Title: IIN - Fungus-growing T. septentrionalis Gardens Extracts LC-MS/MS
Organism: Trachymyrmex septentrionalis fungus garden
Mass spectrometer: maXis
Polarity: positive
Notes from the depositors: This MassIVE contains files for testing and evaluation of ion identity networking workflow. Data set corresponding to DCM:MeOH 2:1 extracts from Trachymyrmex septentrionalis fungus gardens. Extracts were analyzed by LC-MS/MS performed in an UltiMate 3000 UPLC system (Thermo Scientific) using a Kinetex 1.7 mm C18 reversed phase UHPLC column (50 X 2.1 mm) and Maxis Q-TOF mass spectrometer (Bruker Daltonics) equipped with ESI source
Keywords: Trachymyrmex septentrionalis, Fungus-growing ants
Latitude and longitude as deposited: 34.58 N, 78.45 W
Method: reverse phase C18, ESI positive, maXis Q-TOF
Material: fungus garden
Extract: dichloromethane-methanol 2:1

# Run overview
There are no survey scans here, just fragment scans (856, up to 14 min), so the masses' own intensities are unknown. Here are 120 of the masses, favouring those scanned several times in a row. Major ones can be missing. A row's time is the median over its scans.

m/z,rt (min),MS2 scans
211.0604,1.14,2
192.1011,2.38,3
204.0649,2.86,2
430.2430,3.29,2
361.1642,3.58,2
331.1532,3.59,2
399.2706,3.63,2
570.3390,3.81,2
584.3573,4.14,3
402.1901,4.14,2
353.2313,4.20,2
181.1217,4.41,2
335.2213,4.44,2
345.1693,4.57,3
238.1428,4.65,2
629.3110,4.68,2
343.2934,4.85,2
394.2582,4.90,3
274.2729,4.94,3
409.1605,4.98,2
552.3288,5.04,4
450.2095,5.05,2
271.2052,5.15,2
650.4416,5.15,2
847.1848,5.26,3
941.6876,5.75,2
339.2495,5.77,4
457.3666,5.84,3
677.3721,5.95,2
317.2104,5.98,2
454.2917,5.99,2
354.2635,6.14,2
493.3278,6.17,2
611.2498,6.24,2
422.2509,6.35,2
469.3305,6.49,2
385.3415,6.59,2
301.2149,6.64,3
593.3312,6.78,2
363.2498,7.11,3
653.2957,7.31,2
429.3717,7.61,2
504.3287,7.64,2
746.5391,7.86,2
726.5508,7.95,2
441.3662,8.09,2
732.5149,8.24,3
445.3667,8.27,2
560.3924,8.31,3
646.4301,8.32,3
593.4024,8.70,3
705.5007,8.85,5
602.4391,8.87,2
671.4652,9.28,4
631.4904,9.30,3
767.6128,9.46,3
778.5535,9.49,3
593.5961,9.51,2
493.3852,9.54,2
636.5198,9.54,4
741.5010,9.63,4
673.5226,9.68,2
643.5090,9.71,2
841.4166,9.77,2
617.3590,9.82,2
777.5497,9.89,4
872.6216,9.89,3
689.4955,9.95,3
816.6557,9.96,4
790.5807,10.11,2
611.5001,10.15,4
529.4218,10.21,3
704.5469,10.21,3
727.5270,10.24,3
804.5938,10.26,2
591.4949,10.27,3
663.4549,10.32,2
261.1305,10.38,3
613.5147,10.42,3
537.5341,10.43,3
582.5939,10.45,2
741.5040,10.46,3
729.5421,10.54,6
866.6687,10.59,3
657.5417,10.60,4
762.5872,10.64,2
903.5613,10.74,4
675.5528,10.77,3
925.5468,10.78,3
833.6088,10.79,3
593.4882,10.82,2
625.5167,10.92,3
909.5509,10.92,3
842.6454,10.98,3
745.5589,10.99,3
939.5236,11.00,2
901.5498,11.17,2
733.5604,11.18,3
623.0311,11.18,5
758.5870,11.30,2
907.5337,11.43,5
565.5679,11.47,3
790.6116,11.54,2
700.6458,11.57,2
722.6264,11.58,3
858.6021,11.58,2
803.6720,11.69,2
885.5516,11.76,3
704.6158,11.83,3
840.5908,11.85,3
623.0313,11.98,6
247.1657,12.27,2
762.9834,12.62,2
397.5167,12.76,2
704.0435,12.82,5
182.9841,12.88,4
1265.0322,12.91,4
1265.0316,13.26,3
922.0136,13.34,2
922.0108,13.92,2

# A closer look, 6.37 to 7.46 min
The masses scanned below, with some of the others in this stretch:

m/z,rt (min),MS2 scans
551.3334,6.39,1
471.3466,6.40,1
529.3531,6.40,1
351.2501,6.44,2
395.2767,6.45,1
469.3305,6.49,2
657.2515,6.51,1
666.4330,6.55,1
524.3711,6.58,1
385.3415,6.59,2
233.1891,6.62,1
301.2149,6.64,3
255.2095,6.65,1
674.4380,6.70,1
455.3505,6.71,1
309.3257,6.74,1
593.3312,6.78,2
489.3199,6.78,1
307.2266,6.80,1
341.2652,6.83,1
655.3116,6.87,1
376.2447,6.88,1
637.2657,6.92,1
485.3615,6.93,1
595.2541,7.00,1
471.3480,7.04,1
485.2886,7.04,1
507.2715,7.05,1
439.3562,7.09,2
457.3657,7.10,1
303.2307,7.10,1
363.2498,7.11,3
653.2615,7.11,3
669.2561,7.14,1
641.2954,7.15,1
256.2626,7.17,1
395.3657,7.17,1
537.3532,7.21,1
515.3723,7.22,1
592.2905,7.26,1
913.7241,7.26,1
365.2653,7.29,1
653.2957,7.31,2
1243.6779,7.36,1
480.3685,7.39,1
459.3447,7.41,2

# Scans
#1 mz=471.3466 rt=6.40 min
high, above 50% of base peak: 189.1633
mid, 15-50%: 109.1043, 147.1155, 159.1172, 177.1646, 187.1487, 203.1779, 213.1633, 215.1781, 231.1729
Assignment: [M+H]+ of C30H46O4; a weak lead is Gypsogenin, CC1(C)CCC2(C(=O)O)CCC3(C)C(=CCC4C5(C)CCC(O)C(C)(C=O)C5CCC43C)C2C1 or something close to it. (p = 0.51).
Annotated peaks:
  231.1729 = C16H23O+
  215.1781 = C16H23+
  213.1633 = C16H21+
  203.1779 = C15H23+
  189.1633 = C14H21+
  187.1487 = C14H19+
  177.1646 = C13H21+
  159.1172 = C12H15+
  147.1155 = C11H15+
Chance of each structure for C30H46O4 [M+H]+:
  Gypsogenin, CC1(C)CCC2(C(=O)O)CCC3(C)C(=CCC4C5(C)CCC(O)C(C)(C=O)C5CCC43C)C2C1, p=0.39
  6beta-Hydroxy-3-oxo-12-oleanen-28-oic acid, CC1(C)CCC2(C(=O)O)CCC3(C)C(=CCC4C5(C)CCC(=O)C(C)(C)C5C(O)CC43C)C2C1, p=0.08
  Lantic acid, CC1CCC2(C(=O)O)CCC3(C)C(=CCC4C56CCC(O)(OC5)C(C)(C)C6CCC43C)C2C1C, p=0.07
  Lantanolic acid, CC1(C)CCC2(C(=O)O)CCC3(C)C(=CCC4C56CCC(O)(OC5)C(C)(C)C6CCC43C)C2C1, p=0.07
  2-Hydroxy-3-oxo-12-oleanen-28-oic acid, CC1(C)CCC2(C(=O)O)CCC3(C)C(=CCC4C5(C)CC(O)C(=O)C(C)(C)C5CCC43C)C2C1, p=0.06
  other, p=0.33

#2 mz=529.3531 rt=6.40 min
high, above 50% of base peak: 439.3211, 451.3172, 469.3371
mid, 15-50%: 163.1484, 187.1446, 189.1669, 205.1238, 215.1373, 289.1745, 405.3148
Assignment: Tentative composition C32H49O6+.

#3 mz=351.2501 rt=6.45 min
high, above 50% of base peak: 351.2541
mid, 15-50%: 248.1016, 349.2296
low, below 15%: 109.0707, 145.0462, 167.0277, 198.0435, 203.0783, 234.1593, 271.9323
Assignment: Tentative composition C21H35O4+. A better scan would help confirm this.

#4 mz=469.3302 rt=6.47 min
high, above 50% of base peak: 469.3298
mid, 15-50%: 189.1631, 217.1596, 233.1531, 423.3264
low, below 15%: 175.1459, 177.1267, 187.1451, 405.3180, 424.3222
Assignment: Ion formula C30H45O4+; adduct and structure open. (p = 1.00). Likely class: Prenol lipids.
Annotated peaks:
  469.3298 = precursor
  423.3264 = C29H43O2+
  405.3180 = C29H41O+
  233.1531 = C15H21O2+
  217.1596 = C15H21O+
  189.1631 = C14H21+
  177.1267 = C12H17O+

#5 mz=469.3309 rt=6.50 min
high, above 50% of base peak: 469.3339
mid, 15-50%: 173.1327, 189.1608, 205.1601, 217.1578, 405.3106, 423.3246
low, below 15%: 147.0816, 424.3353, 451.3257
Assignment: Ion formula C30H45O4+; adduct and structure open.

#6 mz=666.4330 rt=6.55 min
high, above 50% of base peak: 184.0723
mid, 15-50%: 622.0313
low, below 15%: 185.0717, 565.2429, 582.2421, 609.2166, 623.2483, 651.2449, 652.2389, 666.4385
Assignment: Ion C33H65NO10P+, likely [M+H]+ of C33H64NO10P; structure open. (p = 0.75). Likely class: Glycerophospholipids.
Annotated peaks:
  666.4385 = precursor
  184.0723 = C5H15NO4P+

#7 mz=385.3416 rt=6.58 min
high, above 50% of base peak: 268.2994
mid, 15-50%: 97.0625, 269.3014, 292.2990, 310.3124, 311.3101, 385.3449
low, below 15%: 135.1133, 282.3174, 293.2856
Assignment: Tentative composition C22H45N2O3+. A better scan would help confirm this. (p = 0.83).
Annotated peaks:
  385.3449 = precursor
  310.3124 = C20H40NO+
  293.2856 = C20H37O+
  292.2990 = C20H38N+
  282.3174 = C19H40N+
  268.2994 = C18H38N+
  135.1133 = C5H15N2O2+

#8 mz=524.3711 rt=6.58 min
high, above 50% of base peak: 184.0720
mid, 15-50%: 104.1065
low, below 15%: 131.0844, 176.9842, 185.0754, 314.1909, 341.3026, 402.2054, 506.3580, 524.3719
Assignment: lysophosphatidylcholine; LPC 18:0; C26H54NO7P; [M+H]+.
Annotated peaks:
  524.3719 = precursor
  506.3580 = C26H53NO6P+
  341.3026 = C21H41O3+
  184.0720 = C5H15NO4P+
  104.1065 = C5H14NO+

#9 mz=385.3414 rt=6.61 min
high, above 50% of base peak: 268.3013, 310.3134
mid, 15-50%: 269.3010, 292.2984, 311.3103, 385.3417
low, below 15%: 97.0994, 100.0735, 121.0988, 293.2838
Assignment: Tentative composition C22H45N2O3+. A better scan would help confirm this.

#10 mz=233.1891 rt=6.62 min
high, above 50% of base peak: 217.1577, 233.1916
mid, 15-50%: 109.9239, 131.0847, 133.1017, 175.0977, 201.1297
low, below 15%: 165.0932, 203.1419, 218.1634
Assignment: Ion C16H25O+, likely [M+H]+ of C16H24O; structure open. A better scan would help confirm this. (p = 0.75).
Annotated peaks:
  233.1916 = precursor
  217.1577 = C15H21O+
  203.1419 = C14H19O+
  133.1017 = C10H13+
  131.0847 = C10H11+

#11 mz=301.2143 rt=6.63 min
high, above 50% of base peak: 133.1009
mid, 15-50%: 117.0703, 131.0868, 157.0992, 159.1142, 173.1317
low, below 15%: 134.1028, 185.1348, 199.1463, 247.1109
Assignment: Ion formula C20H29O2+; adduct and structure open. (p = 0.99). Likely class: Prenol lipids.
Annotated peaks:
  199.1463 = C15H19+
  173.1317 = C13H17+
  133.1009 = C10H13+
  131.0868 = C10H11+
  117.0703 = C9H9+

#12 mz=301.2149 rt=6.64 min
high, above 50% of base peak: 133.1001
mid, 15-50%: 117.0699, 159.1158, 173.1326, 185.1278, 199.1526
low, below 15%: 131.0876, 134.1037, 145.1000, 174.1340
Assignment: Ion formula C20H29O2+; adduct and structure open. (p = 1.00). Likely class: Prenol lipids.
Annotated peaks:
  173.1326 = C13H17+
  159.1158 = C12H15+
  145.1000 = C11H13+
  133.1001 = C10H13+
  117.0699 = C9H9+

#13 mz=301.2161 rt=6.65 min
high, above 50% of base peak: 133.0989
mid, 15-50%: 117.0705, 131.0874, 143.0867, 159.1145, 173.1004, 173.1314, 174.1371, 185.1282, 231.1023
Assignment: Ion formula C20H29O2+; adduct and structure open. Some main peaks are unassigned, so the spectrum may be mixed.

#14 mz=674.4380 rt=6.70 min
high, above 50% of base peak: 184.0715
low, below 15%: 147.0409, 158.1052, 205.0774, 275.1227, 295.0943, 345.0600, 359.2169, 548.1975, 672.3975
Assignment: Likely the lipid PS 29:1 (C35H66NO10P, [M+H-H2O]+). (p = 0.75).
Annotated peaks:
  359.2169 = C15H36O7P+

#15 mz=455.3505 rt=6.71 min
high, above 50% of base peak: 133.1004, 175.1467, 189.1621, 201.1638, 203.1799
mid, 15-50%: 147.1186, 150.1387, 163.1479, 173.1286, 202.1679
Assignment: Ion C30H47O3+, likely [M+H]+ of C30H46O3; structure open. (p = 0.76). Likely class: Prenol lipids.
Annotated peaks:
  203.1799 = C15H23+
  201.1638 = C15H21+
  189.1621 = C14H21+
  175.1467 = C13H19+
  163.1479 = C12H19+
  133.1004 = C10H13+
Chance of each structure for C30H46O3 [M+H]+:
  3-Hydroxy-11-ursen-28,13-olide, CC1CCC23CCC4(C)C5(C)CCC6C(C)(C)C(O)CCC6(C)C5C=CC4(OC2=O)C3C1C, p=0.10
  other, p=0.90

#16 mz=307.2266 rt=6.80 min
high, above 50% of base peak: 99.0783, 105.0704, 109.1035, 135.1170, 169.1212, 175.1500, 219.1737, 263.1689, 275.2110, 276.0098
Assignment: Tentative composition C19H31O3+. Some main peaks are unassigned, so the spectrum may be mixed.

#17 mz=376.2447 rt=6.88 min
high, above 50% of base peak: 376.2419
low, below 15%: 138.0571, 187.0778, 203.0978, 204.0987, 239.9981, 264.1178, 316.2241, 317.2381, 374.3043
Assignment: Tentative composition C20H35NNaO4+. A better scan would help confirm this.

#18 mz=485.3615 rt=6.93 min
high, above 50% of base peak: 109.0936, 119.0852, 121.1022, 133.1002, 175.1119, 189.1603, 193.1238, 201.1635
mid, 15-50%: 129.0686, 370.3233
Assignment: Tentative composition C31H49O4+.

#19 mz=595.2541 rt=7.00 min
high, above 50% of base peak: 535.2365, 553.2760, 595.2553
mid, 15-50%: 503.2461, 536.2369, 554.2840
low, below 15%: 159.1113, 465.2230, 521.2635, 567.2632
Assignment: Ion C34H35N4O6+, likely [M+H]+ of C34H34N4O6; structure open.

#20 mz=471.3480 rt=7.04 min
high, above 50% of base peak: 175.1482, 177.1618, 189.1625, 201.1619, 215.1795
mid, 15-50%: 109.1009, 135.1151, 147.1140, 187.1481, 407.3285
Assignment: Ion formula C30H47O4+; adduct and structure open. (p = 0.98).
Annotated peaks:
  407.3285 = C29H43O+
  215.1795 = C16H23+
  201.1619 = C15H21+
  189.1625 = C14H21+
  187.1481 = C14H19+
  175.1482 = C13H19+
  109.1009 = C8H13+
Chance of each structure for C30H46O4 [M+H]+:
  C=C(C)C1CCC2(C(=O)O)CCC3(C)C(CCC4C5(C)CCC(=O)C(C)(C)C5C(O)CC43C)C12, p=0.14
  other, p=0.86

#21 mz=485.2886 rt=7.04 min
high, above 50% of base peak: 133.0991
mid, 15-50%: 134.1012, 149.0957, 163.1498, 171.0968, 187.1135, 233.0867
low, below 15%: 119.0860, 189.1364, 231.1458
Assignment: Tentative composition C29H41O6+. A better scan would help confirm this. Some main peaks are unassigned, so the spectrum may be mixed.

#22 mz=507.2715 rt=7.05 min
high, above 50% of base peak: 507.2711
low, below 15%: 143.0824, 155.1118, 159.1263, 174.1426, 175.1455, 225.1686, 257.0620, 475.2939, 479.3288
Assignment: Tentative composition C29H40NaO6+. Another ion of the same compound would help confirm this.

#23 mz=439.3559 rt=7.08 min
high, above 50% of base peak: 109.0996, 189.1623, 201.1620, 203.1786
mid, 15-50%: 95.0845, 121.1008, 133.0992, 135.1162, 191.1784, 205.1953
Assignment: Ion formula C30H47O2+; adduct and structure open. (p = 1.00). Likely class: Prenol lipids.
Annotated peaks:
  205.1953 = C15H25+
  203.1786 = C15H23+
  201.1620 = C15H21+
  191.1784 = C14H23+
  189.1623 = C14H21+
  135.1162 = C10H15+
  121.1008 = C9H13+
  95.0845 = C7H11+

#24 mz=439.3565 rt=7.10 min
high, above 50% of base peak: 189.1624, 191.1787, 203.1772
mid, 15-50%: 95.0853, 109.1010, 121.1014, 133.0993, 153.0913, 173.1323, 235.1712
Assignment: Ion formula C30H47O2+; adduct and structure open.

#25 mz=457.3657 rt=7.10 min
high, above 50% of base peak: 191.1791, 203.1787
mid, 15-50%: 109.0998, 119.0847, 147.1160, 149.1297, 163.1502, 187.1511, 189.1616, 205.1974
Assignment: Ion formula C30H49O3+; adduct and structure open. A better scan would help confirm this. (p = 0.98).
Annotated peaks:
  203.1787 = C15H23+
  191.1791 = C14H23+
  147.1160 = C11H15+
  119.0847 = C9H11+
  109.0998 = C8H13+

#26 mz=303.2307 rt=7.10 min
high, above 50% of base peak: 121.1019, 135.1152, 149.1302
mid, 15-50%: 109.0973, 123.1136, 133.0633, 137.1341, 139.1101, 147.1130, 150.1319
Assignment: Ion formula C20H31O2+; adduct and structure open. Some main peaks are unassigned, so the spectrum may be mixed.

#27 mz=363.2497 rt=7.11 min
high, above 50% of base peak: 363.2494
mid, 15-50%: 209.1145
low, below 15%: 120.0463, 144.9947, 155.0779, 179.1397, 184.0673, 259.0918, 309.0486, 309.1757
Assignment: Tentative composition C20H36NaO4+.

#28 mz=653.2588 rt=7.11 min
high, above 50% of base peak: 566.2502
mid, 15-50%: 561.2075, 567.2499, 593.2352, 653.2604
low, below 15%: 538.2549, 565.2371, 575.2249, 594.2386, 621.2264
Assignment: Candidate ion formulas, none certain: C36H37N4O8+, score 0.12. Losses from the precursor: C2H4O2 to 593.2352.

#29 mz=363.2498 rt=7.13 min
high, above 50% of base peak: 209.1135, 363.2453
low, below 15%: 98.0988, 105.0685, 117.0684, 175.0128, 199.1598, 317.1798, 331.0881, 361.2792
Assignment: Candidate ion formulas, none certain: C17H35N2O6+, score 0.16.

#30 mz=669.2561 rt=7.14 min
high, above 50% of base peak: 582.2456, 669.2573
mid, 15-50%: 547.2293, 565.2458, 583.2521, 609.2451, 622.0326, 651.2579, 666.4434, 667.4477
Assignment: Losses from the precursor: C3H2O3 to 583.2521.

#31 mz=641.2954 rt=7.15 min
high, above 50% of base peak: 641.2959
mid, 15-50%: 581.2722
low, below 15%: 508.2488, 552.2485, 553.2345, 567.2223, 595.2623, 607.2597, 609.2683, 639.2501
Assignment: Losses from the precursor: CH4O to 609.2683, C2H4O2 to 581.2722.

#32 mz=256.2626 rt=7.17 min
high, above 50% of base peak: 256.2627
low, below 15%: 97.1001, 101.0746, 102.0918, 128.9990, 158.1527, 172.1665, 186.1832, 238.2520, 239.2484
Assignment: Ion C16H34NO+, likely [M+H]+ of C16H33NO; structure open.

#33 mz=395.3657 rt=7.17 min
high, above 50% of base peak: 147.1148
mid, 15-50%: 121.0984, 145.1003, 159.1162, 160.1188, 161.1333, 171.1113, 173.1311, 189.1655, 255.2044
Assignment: Tentative composition C29H47+. Some main peaks are unassigned, so the spectrum may be mixed.

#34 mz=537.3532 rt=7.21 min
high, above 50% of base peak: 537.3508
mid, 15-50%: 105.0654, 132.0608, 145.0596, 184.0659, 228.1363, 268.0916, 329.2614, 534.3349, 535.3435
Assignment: Tentative composition C32H50NaO5+. Another ion of the same compound would help confirm this.

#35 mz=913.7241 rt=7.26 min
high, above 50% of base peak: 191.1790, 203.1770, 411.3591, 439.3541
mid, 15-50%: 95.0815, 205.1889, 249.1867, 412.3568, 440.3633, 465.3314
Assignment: Ion formula C60H97O6+; adduct and structure open. A better scan would help confirm this. (p = 0.91).
Annotated peaks:
  439.3541 = C30H47O2+
  411.3591 = C29H47O+
  249.1867 = C16H25O2+
  191.1790 = C14H23+

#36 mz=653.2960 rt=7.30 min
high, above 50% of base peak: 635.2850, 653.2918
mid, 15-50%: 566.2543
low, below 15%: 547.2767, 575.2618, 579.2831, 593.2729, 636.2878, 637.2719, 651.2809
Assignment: Tentative composition C37H41N4O7+. (p = 0.81).
Annotated peaks:
  653.2918 = precursor
  635.2850 = C37H39N4O6+
  593.2729 = C35H37N4O5+
  566.2543 = C35H36NO6+

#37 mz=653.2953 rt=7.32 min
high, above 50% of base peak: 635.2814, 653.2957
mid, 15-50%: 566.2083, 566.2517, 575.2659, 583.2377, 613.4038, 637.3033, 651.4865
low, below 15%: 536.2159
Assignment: Tentative composition C37H41N4O7+. (p = 0.69).
Annotated peaks:
  653.2957 = precursor
  635.2814 = C37H39N4O6+
  583.2377 = C36H31N4O4+
  575.2659 = C35H35N4O4+
  566.2517 = C35H36NO6+
  536.2159 = C32H30N3O5+

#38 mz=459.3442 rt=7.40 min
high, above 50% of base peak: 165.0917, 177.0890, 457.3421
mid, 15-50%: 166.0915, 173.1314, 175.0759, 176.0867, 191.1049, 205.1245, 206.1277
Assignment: Tentative composition C29H47O4+. The call may need more than this one scan. Some main peaks are unassigned, so the spectrum may be mixed.

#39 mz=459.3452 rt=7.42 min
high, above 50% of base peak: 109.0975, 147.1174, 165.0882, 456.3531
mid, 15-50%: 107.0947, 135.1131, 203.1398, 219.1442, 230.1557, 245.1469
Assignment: Tentative composition C29H47O4+. The call may need more than this one scan.

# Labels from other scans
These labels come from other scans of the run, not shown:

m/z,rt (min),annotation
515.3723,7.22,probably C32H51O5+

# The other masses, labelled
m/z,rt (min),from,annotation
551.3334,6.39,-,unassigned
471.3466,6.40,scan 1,"tentatively Gypsogenin or an isomer, C30H46O4 [M+H]+"
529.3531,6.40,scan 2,tentatively C32H49O6+
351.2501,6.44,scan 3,tentatively C21H35O4+
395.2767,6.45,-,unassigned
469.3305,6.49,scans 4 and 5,C30H45O4+
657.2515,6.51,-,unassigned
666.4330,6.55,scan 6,probably C33H64NO10P [M+H]+
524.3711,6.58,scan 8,"LPC 18:0, C26H54NO7P [M+H]+"
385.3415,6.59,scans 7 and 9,tentatively C22H45N2O3+
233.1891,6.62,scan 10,probably C16H24O [M+H]+
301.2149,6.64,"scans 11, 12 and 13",C20H29O2+
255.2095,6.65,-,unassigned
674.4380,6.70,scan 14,"likely PS 29:1, C35H66NO10P [M+H-H2O]+"
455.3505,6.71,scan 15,probably C30H46O3 [M+H]+
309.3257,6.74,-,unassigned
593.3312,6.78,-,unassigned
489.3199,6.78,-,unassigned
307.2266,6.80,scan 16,tentatively C19H31O3+ (the spectrum may be mixed)
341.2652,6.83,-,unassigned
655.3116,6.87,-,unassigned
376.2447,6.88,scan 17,tentatively C20H35NNaO4+
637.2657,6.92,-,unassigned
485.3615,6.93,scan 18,tentatively C31H49O4+
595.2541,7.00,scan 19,probably C34H34N4O6 [M+H]+
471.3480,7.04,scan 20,C30H47O4+
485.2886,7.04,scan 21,tentatively C29H41O6+ (the spectrum may be mixed)
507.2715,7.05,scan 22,tentatively C29H40NaO6+
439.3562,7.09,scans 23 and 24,C30H47O2+
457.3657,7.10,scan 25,probably C30H49O3+
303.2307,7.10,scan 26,probably C20H31O2+ (the spectrum may be mixed)
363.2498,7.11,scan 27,tentatively C20H36NaO4+
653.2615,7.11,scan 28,unassigned
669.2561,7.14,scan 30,unassigned
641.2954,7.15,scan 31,unassigned
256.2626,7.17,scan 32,probably C16H33NO [M+H]+
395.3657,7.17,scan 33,tentatively C29H47+ (the spectrum may be mixed)
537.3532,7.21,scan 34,tentatively C32H50NaO5+
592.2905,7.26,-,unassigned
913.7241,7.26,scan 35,probably C60H97O6+
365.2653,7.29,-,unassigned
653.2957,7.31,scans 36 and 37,tentatively C37H41N4O7+
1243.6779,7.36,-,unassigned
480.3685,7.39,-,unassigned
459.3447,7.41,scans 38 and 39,tentatively C29H47O4+ (the spectrum may be mixed)